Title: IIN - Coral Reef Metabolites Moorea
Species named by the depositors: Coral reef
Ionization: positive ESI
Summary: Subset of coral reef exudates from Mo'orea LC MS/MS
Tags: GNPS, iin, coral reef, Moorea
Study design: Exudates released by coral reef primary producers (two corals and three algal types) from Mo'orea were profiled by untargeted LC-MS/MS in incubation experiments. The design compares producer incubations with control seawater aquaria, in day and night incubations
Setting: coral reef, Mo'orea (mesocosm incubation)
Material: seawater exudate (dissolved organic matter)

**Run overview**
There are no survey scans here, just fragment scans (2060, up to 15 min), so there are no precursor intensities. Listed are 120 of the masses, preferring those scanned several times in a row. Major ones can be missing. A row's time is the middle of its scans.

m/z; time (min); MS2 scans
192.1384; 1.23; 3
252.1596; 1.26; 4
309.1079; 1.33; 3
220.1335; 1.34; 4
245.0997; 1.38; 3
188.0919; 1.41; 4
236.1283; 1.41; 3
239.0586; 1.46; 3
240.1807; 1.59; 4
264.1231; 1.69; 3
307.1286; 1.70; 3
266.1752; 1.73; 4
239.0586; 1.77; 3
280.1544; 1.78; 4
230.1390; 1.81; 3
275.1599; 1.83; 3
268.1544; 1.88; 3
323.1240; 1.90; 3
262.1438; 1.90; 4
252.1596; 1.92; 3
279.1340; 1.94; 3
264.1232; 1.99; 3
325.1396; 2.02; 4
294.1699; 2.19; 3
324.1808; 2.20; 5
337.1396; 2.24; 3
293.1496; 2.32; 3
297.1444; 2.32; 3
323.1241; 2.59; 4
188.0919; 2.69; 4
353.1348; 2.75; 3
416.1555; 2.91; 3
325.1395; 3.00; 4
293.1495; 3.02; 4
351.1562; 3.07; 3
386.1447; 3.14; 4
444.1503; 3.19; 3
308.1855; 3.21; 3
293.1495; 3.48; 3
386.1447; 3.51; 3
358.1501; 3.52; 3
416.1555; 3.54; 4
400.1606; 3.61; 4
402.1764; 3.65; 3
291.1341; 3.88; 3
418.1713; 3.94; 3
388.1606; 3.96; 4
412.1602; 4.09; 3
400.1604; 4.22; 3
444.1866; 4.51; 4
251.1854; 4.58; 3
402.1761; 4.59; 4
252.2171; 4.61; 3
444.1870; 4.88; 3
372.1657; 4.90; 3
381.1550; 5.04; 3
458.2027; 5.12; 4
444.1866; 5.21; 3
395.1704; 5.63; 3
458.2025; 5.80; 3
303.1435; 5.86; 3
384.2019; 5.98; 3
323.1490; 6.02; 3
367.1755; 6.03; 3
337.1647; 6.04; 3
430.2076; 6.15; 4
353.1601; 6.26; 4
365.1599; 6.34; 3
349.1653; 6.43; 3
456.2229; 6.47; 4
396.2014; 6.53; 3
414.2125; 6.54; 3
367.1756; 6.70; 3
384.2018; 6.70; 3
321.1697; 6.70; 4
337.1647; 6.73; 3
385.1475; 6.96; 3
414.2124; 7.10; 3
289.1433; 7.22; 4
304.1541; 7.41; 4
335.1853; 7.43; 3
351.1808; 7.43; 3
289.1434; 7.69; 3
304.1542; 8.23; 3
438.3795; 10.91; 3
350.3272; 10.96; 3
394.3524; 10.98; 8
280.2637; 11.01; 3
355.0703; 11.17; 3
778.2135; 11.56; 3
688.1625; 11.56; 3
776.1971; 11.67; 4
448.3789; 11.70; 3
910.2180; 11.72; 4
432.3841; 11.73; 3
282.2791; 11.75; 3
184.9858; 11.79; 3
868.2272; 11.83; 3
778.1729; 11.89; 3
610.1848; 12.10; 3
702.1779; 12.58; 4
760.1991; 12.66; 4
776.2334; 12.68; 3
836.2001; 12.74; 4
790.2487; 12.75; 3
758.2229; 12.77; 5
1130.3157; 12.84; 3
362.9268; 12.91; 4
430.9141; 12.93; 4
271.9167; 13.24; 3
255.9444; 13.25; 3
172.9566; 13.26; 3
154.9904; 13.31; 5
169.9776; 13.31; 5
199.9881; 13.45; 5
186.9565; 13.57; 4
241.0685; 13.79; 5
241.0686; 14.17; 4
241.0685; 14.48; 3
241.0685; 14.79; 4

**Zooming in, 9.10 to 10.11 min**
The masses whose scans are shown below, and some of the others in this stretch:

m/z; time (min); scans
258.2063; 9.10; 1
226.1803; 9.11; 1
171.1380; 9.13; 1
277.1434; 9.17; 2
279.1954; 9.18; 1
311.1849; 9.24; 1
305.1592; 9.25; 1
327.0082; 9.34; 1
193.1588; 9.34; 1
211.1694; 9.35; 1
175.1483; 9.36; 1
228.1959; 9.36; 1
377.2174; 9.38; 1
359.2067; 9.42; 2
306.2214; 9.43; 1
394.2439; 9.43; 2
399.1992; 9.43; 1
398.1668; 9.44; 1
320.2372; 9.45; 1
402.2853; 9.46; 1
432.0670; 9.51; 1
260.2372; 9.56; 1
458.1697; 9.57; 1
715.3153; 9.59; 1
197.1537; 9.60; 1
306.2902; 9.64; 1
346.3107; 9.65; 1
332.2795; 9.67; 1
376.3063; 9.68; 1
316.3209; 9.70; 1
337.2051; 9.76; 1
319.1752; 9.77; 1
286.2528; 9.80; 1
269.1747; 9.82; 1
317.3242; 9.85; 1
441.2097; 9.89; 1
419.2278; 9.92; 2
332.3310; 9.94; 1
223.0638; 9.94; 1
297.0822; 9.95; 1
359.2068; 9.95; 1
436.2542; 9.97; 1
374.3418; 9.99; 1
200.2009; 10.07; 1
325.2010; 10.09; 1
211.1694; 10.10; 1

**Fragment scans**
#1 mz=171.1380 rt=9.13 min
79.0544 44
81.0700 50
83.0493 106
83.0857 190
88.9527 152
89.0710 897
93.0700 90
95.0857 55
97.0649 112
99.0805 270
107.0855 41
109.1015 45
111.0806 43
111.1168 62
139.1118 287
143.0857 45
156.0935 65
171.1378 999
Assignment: Ion C10H19O2+, likely [M+H]+ of C10H18O2; structure open. Estimated probability 0.96.
Peak formulas, by exact mass: 79.0544 C6H7+; 81.0700 C6H9+ loss of C4H10O2; 83.0493 C5H7O+ loss of C5H12O; 83.0857 C6H11+ loss of C4H8O2; 93.0700 C7H9+; 95.0857 C7H11+ loss of C3H8O2; 97.0649 C6H9O+ loss of C4H10O; 99.0805 C6H11O+ loss of C4H8O; 107.0855 C8H11+; 109.1015 C8H13+ loss of C2H6O2; 111.0806 C7H11O+ loss of C3H8O; 111.1168 C8H15+ loss of C2H4O2; 139.1118 C9H15O+ loss of CH4O; 171.1378 precursor

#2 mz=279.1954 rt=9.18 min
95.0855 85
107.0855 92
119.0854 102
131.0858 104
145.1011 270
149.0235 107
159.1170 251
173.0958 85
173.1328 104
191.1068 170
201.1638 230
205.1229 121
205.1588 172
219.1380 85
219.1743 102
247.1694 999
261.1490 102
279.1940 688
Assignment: Level 3: related to the [M+H]+ ion of Methyl jasmonate, CCC=CCC1C(=O)CCC1CC(=O)OC, with +C4H6 (+54.0470 Da). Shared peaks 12, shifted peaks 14. That gives C17H26O3 ([M+H]+). The link is tentative.
Peak formulas, by exact mass: 95.0855 C7H11+ loss of C10H16O3; 107.0855 C8H11+ loss of C9H16O3; 119.0854 C9H11+ loss of C8H16O3; 131.0858 C10H11+ loss of C7H16O3; 145.1011 C11H13+ loss of C6H14O3; 159.1170 C12H15+ loss of C5H12O3; 173.1328 C13H17+ loss of C4H10O3; 191.1068 C12H15O2+ loss of C5H12O; 201.1638 C15H21+ loss of C2H6O3; 205.1229 C13H17O2+ loss of C4H10O; 205.1588 C14H21O+ loss of C3H6O2; 219.1380 C14H19O2+ loss of C3H8O; 219.1743 C15H23O+ loss of C2H4O2; 247.1694 C16H23O2+ loss of CH4O; 279.1940 precursor

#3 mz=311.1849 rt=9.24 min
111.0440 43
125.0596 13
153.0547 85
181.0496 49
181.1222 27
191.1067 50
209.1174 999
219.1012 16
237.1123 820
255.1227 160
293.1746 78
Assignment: Ion C17H27O5+, likely [M+H]+ of C17H26O5; structure open. Estimated probability 0.83.
Peak formulas, by exact mass: 111.0440 C6H7O2+; 153.0547 C8H9O3+ loss of C9H18O2; 181.0496 C9H9O4+ loss of C8H18O; 191.1067 C12H15O2+ loss of C5H12O3; 209.1174 C12H17O3+ loss of C5H10O2; 237.1123 C13H17O4+ loss of C4H10O; 255.1227 C13H19O5+ loss of C4H8; 293.1746 C17H25O4+ loss of H2O

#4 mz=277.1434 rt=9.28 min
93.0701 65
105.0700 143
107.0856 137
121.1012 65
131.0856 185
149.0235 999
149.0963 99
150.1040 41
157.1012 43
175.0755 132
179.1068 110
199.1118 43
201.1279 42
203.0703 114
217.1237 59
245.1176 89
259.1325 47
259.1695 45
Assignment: The ion is C16H21O4+. Estimated probability 1.00.
Peak formulas, by exact mass: 93.0701 C7H9+ loss of C9H12O4; 105.0700 C8H9+ loss of C8H12O4; 107.0856 C8H11+ loss of C8H10O4; 121.1012 C9H13+ loss of C7H8O4; 131.0856 C10H11+ loss of C6H10O4; 149.0235 C8H5O3+ loss of C8H16O; 149.0963 C10H13O+ loss of C6H8O3; 157.1012 C12H13+ loss of C4H8O4; 175.0755 C11H11O2+ loss of C5H10O2; 179.1068 C11H15O2+ loss of C5H6O2; 199.1118 C14H15O+ loss of C2H6O3; 201.1279 C14H17O+ loss of C2H4O3; 203.0703 C12H11O3+ loss of C4H10O; 245.1176 C15H17O3+ loss of CH4O; 259.1325 C16H19O3+ loss of H2O

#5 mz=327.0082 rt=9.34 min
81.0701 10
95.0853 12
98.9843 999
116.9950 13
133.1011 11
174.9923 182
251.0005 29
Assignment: Best ion formula, uncertain: C9H19Cl3O4P+. Estimated probability 0.88. Likely class: Organic phosphoric acids and derivatives.

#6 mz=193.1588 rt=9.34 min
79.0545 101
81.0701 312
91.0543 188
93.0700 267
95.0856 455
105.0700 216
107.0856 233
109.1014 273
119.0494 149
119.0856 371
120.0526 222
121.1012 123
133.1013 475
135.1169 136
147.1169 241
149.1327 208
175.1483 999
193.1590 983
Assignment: The ion is C13H21O+. May be an in-source fragment. Estimated probability 1.00.
Peak formulas, by exact mass: 79.0545 C6H7+ loss of C7H14O; 81.0701 C6H9+ loss of C7H12O; 91.0543 C7H7+ loss of C6H14O; 93.0700 C7H9+ loss of C6H12O; 95.0856 C7H11+ loss of C6H10O; 105.0700 C8H9+ loss of C5H12O; 107.0856 C8H11+ loss of C5H10O; 109.1014 C8H13+ loss of C5H8O; 119.0856 C9H11+ loss of C4H10O; 121.1012 C9H13+ loss of C4H8O; 133.1013 C10H13+ loss of C3H8O; 135.1169 C10H15+ loss of C3H6O; 147.1169 C11H15+ loss of C2H6O; 149.1327 C11H17+ loss of C2H4O; 175.1483 C13H19+ loss of H2O; 193.1590 precursor

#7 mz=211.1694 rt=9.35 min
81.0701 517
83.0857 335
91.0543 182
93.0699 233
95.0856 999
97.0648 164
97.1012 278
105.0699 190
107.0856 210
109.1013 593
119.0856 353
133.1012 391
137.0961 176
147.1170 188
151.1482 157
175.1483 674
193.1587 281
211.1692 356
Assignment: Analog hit: 3-hydroxylauric acid | CCCCCCCCCC(O)CC(=O)O | [M+H-H2O]+ | delta +12.0000 | +C. (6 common, 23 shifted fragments) That gives C13H23O2+. The scaffold is a hypothesis.
Peak formulas, by exact mass: 81.0701 C6H9+ loss of C7H14O2; 83.0857 C6H11+ loss of C7H12O2; 91.0543 C7H7+; 93.0699 C7H9+ loss of C6H14O2; 95.0856 C7H11+ loss of C6H12O2; 97.0648 C6H9O+ loss of C7H14O; 97.1012 C7H13+ loss of C6H10O2; 105.0699 C8H9+; 107.0856 C8H11+ loss of C5H12O2; 109.1013 C8H13+ loss of C5H10O2; 133.1012 C10H13+; 137.0961 C9H13O+ loss of C4H10O; 147.1170 C11H15+; 151.1482 C11H19+ loss of C2H4O2; 175.1483 C13H19+ loss of 2 H2O; 193.1587 C13H21O+ loss of H2O; 211.1692 precursor

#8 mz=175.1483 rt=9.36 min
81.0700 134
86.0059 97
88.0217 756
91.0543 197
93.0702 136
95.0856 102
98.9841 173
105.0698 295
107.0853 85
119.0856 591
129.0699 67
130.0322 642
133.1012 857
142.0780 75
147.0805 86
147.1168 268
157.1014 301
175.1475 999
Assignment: The ion is C13H19+. Estimated probability 0.99.
Peak formulas, by exact mass: 81.0700 C6H9+ loss of C7H10; 91.0543 C7H7+ loss of C6H12; 93.0702 C7H9+ loss of C6H10; 95.0856 C7H11+ loss of C6H8; 105.0698 C8H9+ loss of C5H10; 107.0853 C8H11+ loss of C5H8; 119.0856 C9H11+ loss of C4H8; 133.1012 C10H13+ loss of C3H6; 147.1168 C11H15+ loss of C2H4; 175.1475 precursor

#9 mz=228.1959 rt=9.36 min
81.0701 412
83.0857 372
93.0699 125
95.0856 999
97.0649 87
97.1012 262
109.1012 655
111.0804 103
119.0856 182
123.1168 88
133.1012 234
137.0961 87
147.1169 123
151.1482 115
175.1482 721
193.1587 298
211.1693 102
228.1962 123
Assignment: The ion is C13H26NO2+. Estimated probability 1.00. Likely class: Fatty Acyls.
Peak formulas, by exact mass: 81.0701 C6H9+ loss of C7H17NO2; 83.0857 C6H11+ loss of C7H15NO2; 93.0699 C7H9+; 95.0856 C7H11+ loss of C6H15NO2; 97.0649 C6H9O+ loss of C7H17NO; 97.1012 C7H13+ loss of C6H13NO2; 109.1012 C8H13+ loss of C5H13NO2; 111.0804 C7H11O+ loss of C6H15NO; 119.0856 C9H11+; 123.1168 C9H15+ loss of C4H11NO2; 133.1012 C10H13+; 147.1169 C11H15+; 151.1482 C11H19+ loss of C2H7NO2; 175.1482 C13H19+ loss of 2 H2O + NH3; 193.1587 C13H21O+ loss of H2O + NH3; 211.1693 C13H23O2+ loss of NH3; 228.1962 precursor

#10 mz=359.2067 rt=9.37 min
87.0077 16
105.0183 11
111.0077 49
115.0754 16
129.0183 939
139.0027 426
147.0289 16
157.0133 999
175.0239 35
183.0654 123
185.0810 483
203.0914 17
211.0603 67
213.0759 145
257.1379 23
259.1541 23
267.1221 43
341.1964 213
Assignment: The ion is C18H31O7+. Estimated probability 1.00. Likely class: Carboxylic acids and derivatives.
Peak formulas, by exact mass: 111.0077 C5H3O3+; 129.0183 C5H5O4+; 157.0133 C6H5O5+; 183.0654 C9H11O4+ loss of C9H20O3; 185.0810 C9H13O4+ loss of C9H18O3; 213.0759 C10H13O5+ loss of C8H18O2; 341.1964 C18H29O6+ loss of H2O

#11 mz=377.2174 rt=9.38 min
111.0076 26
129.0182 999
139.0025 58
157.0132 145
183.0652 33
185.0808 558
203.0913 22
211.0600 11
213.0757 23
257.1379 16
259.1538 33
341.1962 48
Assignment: Ion C18H33O8+, likely [M+H]+ of C18H32O8; structure open. Estimated probability 1.00. Likely class: Carboxylic acids and derivatives.
Peak formulas, by exact mass: 129.0182 C5H5O4+; 157.0132 C6H5O5+; 185.0808 C9H13O4+ loss of C9H20O4; 341.1962 C18H29O6+ loss of 2 H2O

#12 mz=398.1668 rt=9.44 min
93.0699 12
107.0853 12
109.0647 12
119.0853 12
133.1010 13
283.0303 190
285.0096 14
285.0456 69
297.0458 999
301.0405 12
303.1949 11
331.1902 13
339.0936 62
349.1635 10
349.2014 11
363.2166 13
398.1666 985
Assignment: Ranked ion formulas (unconfirmed): C19H29ClN3O2S+, score 0.42; C16H32NO6S2+, score 0.32. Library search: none.

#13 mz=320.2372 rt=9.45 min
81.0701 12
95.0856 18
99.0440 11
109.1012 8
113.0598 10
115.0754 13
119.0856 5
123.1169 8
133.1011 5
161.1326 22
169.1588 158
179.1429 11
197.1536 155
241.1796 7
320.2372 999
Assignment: Fragments with one fitting formula: 169.1588 C11H21O+, 161.1326 C12H17+, 123.1169 C9H15+, 115.0754 C6H11O2+, 113.0598 C6H9O2+, 99.0440 C5H7O2+, 95.0856 C7H11+, 81.0701 C6H9+. No formula scored well. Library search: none.

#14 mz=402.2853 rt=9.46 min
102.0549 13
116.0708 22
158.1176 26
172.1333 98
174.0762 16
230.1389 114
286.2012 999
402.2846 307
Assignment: Best ion formula, uncertain: C21H40NO6+. Estimated probability 0.79.
Peak formulas, by exact mass: 172.1333 C9H18NO2+; 230.1389 C11H20NO4+ loss of C10H20O2; 286.2012 C15H28NO4+ loss of C6H12O2; 402.2846 precursor

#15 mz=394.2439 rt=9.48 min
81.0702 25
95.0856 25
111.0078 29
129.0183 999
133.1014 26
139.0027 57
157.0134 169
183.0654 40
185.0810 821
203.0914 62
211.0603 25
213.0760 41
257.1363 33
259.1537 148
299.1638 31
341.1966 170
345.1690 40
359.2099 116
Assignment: Appears at about the same time as scan 11, and together they fit one molecule, C18H32O8, as [M+H]+ there and [M+NH4]+ here. The ion is then C18H36NO8+.
Peak formulas, by exact mass: 129.0183 C5H5O4+; 157.0134 C6H5O5+; 183.0654 C9H11O4+; 185.0810 C9H13O4+; 203.0914 C9H15O5+ loss of C9H21NO3; 213.0760 C10H13O5+; 259.1537 C13H23O5+ loss of C5H13NO3; 341.1966 C18H29O6+ loss of 2 H2O + NH3

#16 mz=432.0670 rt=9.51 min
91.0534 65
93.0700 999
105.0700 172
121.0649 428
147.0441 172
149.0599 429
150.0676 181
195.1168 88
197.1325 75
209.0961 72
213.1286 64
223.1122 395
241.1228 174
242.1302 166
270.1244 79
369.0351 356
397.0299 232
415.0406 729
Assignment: Best ion formula, uncertain: C18H19BrN5O3+. Estimated probability 0.65.
Peak formulas, by exact mass: 91.0534 C7H7+; 93.0700 C7H9+; 105.0700 C8H9+; 121.0649 C8H9O+; 147.0441 C9H7O2+; 149.0599 C9H9O2+; 150.0676 C9H10O2+•; 195.1168 C15H15+; 197.1325 C15H17+; 209.0961 C15H13O+; 270.1244 C15H16N3O2+ loss of C3H3BrN2O; 369.0351 C17H14BrN4O+ loss of CH5NO2; 397.0299 C18H14BrN4O2+ loss of H2O + NH3; 415.0406 C18H16BrN4O3+ loss of NH3

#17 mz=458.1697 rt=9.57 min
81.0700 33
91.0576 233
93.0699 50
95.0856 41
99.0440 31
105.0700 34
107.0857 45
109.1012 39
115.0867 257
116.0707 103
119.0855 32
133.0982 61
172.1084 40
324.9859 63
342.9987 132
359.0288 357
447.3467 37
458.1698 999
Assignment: Likely siloxane background ion. This scan alone may not settle the call. Estimated probability 0.93.

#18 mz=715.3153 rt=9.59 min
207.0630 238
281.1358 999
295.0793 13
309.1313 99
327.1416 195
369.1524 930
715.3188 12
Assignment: Best ion formula, uncertain: C32H52NaO16+. Estimated probability 0.71. Likely class: Carboxylic acids and derivatives.
Peak formulas, by exact mass: 207.0630 C9H12NaO4+; 281.1358 C13H22NaO5+; 309.1313 C14H22NaO6+; 327.1416 C14H24NaO7+; 369.1524 C16H26NaO8+; 715.3188 precursor

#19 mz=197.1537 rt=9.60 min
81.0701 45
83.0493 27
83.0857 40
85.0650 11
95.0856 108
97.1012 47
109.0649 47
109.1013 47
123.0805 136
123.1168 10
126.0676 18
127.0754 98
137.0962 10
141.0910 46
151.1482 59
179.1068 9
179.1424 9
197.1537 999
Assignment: The ion is C12H21O2+. Estimated probability 1.00.
Peak formulas, by exact mass: 81.0701 C6H9+ loss of C6H12O2; 83.0493 C5H7O+ loss of C7H14O; 83.0857 C6H11+ loss of C6H10O2; 85.0650 C5H9O+ loss of C7H12O; 95.0856 C7H11+ loss of C5H10O2; 97.1012 C7H13+ loss of C5H8O2; 109.0649 C7H9O+ loss of C5H12O; 109.1013 C8H13+ loss of C4H8O2; 123.0805 C8H11O+ loss of C4H10O; 123.1168 C9H15+ loss of C3H6O2; 127.0754 C7H11O2+ loss of C5H10; 137.0962 C9H13O+ loss of C3H8O; 141.0910 C8H13O2+ loss of C4H8; 151.1482 C11H19+ loss of CH2O2; 179.1424 C12H19O+ loss of H2O; 197.1537 precursor

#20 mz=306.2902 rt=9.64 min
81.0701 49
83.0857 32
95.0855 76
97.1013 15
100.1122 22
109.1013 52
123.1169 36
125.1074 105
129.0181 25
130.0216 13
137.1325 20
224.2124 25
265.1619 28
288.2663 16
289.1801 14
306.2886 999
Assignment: Ranked ion formulas (unconfirmed): C19H36N3+, score 0.55. Assuming C19H36N3+: peaks explained: 224.2124 C13H26N3+, 137.1325 C10H17+, 125.1074 C7H13N2+, 123.1169 C9H15+, 109.1013 C8H13+, 100.1122 C6H14N+, 97.1013 C7H13+, 95.0855 C7H11+, 83.0857 C6H11+, 81.0701 C6H9+. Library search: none.

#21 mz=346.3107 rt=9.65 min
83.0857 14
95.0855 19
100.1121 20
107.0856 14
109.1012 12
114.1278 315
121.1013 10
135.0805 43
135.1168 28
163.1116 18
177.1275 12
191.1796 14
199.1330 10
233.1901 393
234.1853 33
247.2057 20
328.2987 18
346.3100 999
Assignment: Ion C23H40NO+, likely [M+H]+ of C23H39NO; structure open. Estimated probability 0.74.
Peak formulas, by exact mass: 95.0855 C7H11+; 100.1121 C6H14N+; 114.1278 C7H16N+; 135.0805 C9H11O+; 135.1168 C10H15+; 163.1116 C11H15O+ loss of C12H25N; 233.1901 C16H25O+ loss of C7H15N; 234.1853 C15H24NO+ loss of C8H16; 247.2057 C17H27O+ loss of C6H13N; 346.3100 precursor

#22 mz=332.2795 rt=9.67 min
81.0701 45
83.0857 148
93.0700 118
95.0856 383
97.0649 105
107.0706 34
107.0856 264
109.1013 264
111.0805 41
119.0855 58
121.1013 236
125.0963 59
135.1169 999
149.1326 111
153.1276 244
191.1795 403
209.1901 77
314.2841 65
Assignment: Ion C18H38NO4+, likely [M+NH4]+ of C18H34O4; structure open. Estimated probability 0.89.
Possible structures for C18H34O4 [M+NH4]+ (probability): CC(C)CC(C)(C#CC(C)(CC(C)C)OCCO)OCCO (0.29); none of these (0.71)
Peak formulas, by exact mass: 81.0701 C6H9+; 83.0857 C6H11+; 93.0700 C7H9+; 95.0856 C7H11+; 97.0649 C6H9O+; 107.0856 C8H11+; 109.1013 C8H13+; 111.0805 C7H11O+; 119.0855 C9H11+; 121.1013 C9H13+; 125.0963 C8H13O+; 135.1169 C10H15+; 149.1326 C11H17+; 153.1276 C10H17O+

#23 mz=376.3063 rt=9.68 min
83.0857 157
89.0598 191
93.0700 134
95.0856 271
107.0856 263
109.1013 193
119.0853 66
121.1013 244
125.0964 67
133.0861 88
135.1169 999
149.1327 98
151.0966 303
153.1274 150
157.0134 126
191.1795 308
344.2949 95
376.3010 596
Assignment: Ranked ion formulas (unconfirmed): C20H42NO5+, score 0.86. Assuming C20H42NO5+: assigned ions: 191.1795 C14H23+, 153.1274 C10H17O+, 151.0966 C6H15O4+, 149.1327 C11H17+, 135.1169 C10H15+, 125.0964 C8H13O+, 121.1013 C9H13+, 119.0853 C9H11+, 109.1013 C8H13+, 107.0856 C8H11+, 95.0856 C7H11+, 93.0700 C7H9+, 83.0857 C6H11+. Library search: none.

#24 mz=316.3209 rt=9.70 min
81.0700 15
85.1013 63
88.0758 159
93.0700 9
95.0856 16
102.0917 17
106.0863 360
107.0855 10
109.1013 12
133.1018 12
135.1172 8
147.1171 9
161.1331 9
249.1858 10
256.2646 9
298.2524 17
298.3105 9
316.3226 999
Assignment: The ion is C19H42NO2+. Estimated probability 1.00.
Peak formulas, by exact mass: 81.0700 C6H9+; 85.1013 C6H13+; 95.0856 C7H11+; 316.3226 precursor

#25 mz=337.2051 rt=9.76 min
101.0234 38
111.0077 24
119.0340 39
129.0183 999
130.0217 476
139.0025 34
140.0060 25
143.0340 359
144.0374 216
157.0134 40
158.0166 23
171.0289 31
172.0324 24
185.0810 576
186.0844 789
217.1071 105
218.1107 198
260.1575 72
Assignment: Best ion formula, uncertain: C15H30NO7+. The selected precursor is its M+1 isotope peak.

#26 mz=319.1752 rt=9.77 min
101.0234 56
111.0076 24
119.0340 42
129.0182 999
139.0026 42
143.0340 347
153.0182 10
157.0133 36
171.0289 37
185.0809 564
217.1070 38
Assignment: Ion C15H27O7+, likely [M+H]+ of C15H26O7; structure open. Estimated probability 1.00. Likely class: Carboxylic acids and derivatives.
Possible structures for C15H26O7 [M+H]+ (probability): CCCCOC(=O)CC(O)(CC(=O)OCCCC)C(=O)OC (in silico) (0.12); CCCCOC(=O)CC(O)(CC(=O)OC)C(=O)OCCCC (in silico) (0.07); CCCCOC(CC(=O)OC)(CC(=O)OCCC)C(=O)OC (0.03); none of these (0.78)
Peak formulas, by exact mass: 101.0234 C4H5O3+; 119.0340 C4H7O4+; 129.0182 C5H5O4+ loss of C10H22O3; 143.0340 C6H7O4+ loss of C9H20O3; 185.0809 C9H13O4+ loss of C6H14O3

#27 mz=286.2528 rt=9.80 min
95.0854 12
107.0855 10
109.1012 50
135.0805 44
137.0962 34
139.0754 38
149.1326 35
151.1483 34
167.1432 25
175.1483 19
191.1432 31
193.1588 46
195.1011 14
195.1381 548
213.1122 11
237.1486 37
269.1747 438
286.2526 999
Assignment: Fragments with one fitting formula: 151.1483 C11H19+, 149.1326 C11H17+, 109.1012 C8H13+. No formula scored well. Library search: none.

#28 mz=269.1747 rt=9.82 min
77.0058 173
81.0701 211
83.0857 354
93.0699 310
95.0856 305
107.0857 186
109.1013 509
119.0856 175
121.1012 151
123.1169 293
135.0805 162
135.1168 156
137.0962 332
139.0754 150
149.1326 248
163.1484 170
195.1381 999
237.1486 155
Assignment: Ion C15H25O4+, likely [M+H]+ of C15H24O4; structure open. Estimated probability 0.87.
Peak formulas, by exact mass: 81.0701 C6H9+ loss of C9H16O4; 83.0857 C6H11+ loss of C9H14O4; 93.0699 C7H9+ loss of C8H16O4; 95.0856 C7H11+ loss of C8H14O4; 107.0857 C8H11+ loss of C7H14O4; 109.1013 C8H13+ loss of C7H12O4; 119.0856 C9H11+ loss of C6H14O4; 121.1012 C9H13+ loss of C6H12O4; 123.1169 C9H15+ loss of C6H10O4; 135.0805 C9H11O+ loss of C6H14O3; 135.1168 C10H15+ loss of C5H10O4; 137.0962 C9H13O+ loss of C6H12O3; 139.0754 C8H11O2+ loss of C7H14O2; 149.1326 C11H17+ loss of C4H8O4; 163.1484 C12H19+ loss of C3H6O4; 195.1381 C12H19O2+ loss of C3H6O2; 237.1486 C14H21O3+ loss of CH4O

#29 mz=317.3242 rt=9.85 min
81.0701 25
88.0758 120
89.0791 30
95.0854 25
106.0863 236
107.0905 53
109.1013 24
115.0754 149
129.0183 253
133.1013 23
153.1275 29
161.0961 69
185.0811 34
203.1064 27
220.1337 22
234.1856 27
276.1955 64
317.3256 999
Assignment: Fragments with one fitting formula: 115.0754 C6H11O2+, 109.1013 C8H13+, 106.0863 C4H12NO2+, 95.0854 C7H11+, 88.0758 C4H10NO+, 81.0701 C6H9+. No formula scored well. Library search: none.

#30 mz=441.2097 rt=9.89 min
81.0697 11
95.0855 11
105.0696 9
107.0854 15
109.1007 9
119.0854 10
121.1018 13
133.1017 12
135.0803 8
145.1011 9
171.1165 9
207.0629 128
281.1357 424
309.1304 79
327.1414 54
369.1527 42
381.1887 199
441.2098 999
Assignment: Ion C20H34NaO9+, likely [M+Na]+ of C20H34O9; structure open. Estimated probability 0.91.
Peak formulas, by exact mass: 207.0629 C9H12NaO4+; 281.1357 C13H22NaO5+ loss of C7H12O4; 309.1304 C14H22NaO6+ loss of C6H12O3; 327.1414 C14H24NaO7+ loss of C6H10O2; 369.1527 C16H26NaO8+ loss of C4H8O; 381.1887 C18H30NaO7+ loss of C2H4O2; 441.2098 precursor

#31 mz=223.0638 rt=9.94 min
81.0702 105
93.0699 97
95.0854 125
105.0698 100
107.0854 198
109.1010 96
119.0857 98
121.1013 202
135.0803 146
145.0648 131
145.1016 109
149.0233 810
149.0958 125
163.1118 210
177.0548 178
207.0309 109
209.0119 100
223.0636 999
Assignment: Fragments with one fitting formula: 135.0803 C9H11O+, 119.0857 C9H11+, 107.0854 C8H11+, 105.0698 C8H9+, 95.0854 C7H11+, 93.0699 C7H9+, 81.0702 C6H9+. No formula scored well. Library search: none.

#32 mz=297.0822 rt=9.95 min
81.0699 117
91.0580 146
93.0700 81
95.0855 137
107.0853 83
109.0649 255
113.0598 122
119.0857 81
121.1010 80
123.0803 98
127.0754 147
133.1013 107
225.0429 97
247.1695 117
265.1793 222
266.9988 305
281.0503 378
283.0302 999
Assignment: Fragments with one fitting formula: 95.0855 C7H11+, 93.0700 C7H9+, 81.0699 C6H9+. No formula scored well. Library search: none.

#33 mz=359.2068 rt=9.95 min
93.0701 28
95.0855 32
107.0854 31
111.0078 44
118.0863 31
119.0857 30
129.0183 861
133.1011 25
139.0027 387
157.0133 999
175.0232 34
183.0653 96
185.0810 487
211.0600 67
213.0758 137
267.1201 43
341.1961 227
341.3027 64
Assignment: The ion is C18H31O7+. Estimated probability 1.00.
Peak formulas, by exact mass: 111.0078 C5H3O3+; 129.0183 C5H5O4+; 157.0133 C6H5O5+; 183.0653 C9H11O4+ loss of C9H20O3; 185.0810 C9H13O4+ loss of C9H18O3; 213.0758 C10H13O5+ loss of C8H18O2; 341.1961 C18H29O6+ loss of H2O

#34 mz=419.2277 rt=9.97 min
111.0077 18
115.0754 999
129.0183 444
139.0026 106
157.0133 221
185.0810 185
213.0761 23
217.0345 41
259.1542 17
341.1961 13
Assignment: Appears at about the same time as scan 30, and together they fit one molecule, C20H34O9, as [M+Na]+ there and [M+H]+ here. [M+H]+ of C20H34O9; a weak lead is CCCCOC(=O)COC(=O)CC(O)(CC(=O)OCCCC)C(=O)OCCCC or something close to it. Estimated probability 0.51. Likely class: Carboxylic acids and derivatives.
Peak formulas, by exact mass: 115.0754 C6H11O2+; 129.0183 C5H5O4+; 157.0133 C6H5O5+; 185.0810 C9H13O4+; 217.0345 C8H9O7+

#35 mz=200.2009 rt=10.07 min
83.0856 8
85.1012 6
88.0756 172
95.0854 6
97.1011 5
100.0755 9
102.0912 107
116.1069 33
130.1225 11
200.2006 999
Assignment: [M+H]+ of C12H25NO; probably Dodecanamide, CCCCCCCCCCCC(N)=O or a near isomer. Estimated probability 0.82.
Peak formulas, by exact mass: 83.0856 C6H11+ loss of C6H15NO; 88.0756 C4H10NO+ loss of C8H16; 100.0755 C5H10NO+ loss of C7H16; 102.0912 C5H12NO+ loss of C7H14; 116.1069 C6H14NO+ loss of C6H12; 130.1225 C7H16NO+ loss of C5H10; 200.2006 precursor

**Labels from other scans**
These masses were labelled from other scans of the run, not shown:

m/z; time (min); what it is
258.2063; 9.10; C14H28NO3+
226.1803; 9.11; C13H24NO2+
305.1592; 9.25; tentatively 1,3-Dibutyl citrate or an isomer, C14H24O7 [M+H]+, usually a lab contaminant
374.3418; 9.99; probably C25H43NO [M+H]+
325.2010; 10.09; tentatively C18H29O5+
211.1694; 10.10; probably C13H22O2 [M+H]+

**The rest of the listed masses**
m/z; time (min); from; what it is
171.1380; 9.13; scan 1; probably C10H18O2 [M+H]+
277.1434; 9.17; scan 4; C16H21O4+
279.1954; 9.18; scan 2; probably C17H26O3 [M+H]+
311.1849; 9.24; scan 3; probably C17H26O5 [M+H]+
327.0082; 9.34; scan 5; tentatively C9H19Cl3O4P+
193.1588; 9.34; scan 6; C13H21O+
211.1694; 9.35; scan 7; C13H23O2+
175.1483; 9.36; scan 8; C13H19+
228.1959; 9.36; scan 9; C13H26NO2+
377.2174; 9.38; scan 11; probably C18H32O8 [M+H]+
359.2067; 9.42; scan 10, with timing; probably [M+H-H2O]+ of the molecule that gives 377.2174 (C18H32O8)
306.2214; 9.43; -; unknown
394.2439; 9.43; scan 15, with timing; probably [M+NH4]+ of the molecule that gives 377.2174 (C18H32O8)
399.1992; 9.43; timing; probably [M+Na]+ of the molecule that gives 377.2174 (C18H32O8)
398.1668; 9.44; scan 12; unknown
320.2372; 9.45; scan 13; unknown
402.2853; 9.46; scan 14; tentatively C21H40NO6+
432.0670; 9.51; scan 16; tentatively C18H19BrN5O3+
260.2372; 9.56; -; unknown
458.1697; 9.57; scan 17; probably a siloxane background ion
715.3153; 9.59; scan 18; tentatively C32H52NaO16+
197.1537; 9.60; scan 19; C12H21O2+
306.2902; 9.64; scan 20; unknown
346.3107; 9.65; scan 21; probably C23H39NO [M+H]+
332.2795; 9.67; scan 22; probably C18H34O4 [M+NH4]+
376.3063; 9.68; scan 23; unknown
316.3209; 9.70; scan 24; C19H42NO2+
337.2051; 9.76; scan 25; perhaps an isotope peak of C15H30NO7+
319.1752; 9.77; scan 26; probably C15H26O7 [M+H]+
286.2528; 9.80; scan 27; unknown
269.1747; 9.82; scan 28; probably C15H24O4 [M+H]+
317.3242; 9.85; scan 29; unknown
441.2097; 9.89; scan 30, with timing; probably [M+Na]+ of the molecule that gives 419.2278 (C20H34O9), usually a lab contaminant
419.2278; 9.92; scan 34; tentatively CCCCOC(=O)COC(=O)CC(O)(CC(=O)OCCCC)C(=O)OCCCC or an isomer, C20H34O9 [M+H]+, usually a lab contaminant
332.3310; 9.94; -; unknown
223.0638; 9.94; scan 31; unknown
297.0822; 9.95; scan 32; unknown
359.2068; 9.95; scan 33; C18H31O7+
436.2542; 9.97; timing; probably [M+NH4]+ of the molecule that gives 419.2278 (C20H34O9), usually a lab contaminant
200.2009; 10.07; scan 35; likely Dodecanamide or an isomer, C12H25NO [M+H]+, usually a lab contaminant

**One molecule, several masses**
- At 9.38 min, 4 masses probably come from one molecule, C18H32O8: 377.2174 [M+H]+, 399.1992 [M+Na]+, 394.2439 [M+NH4]+ and 359.2067 [M+H-H2O]+.
- At 9.92 min, 3 masses probably come from one molecule, tentatively CCCCOC(=O)COC(=O)CC(O)(CC(=O)OCCCC)C(=O)OCCCC or an isomer (C20H34O9), usually a lab contaminant: 419.2278 [M+H]+, 441.2097 [M+Na]+ and 436.2542 [M+NH4]+.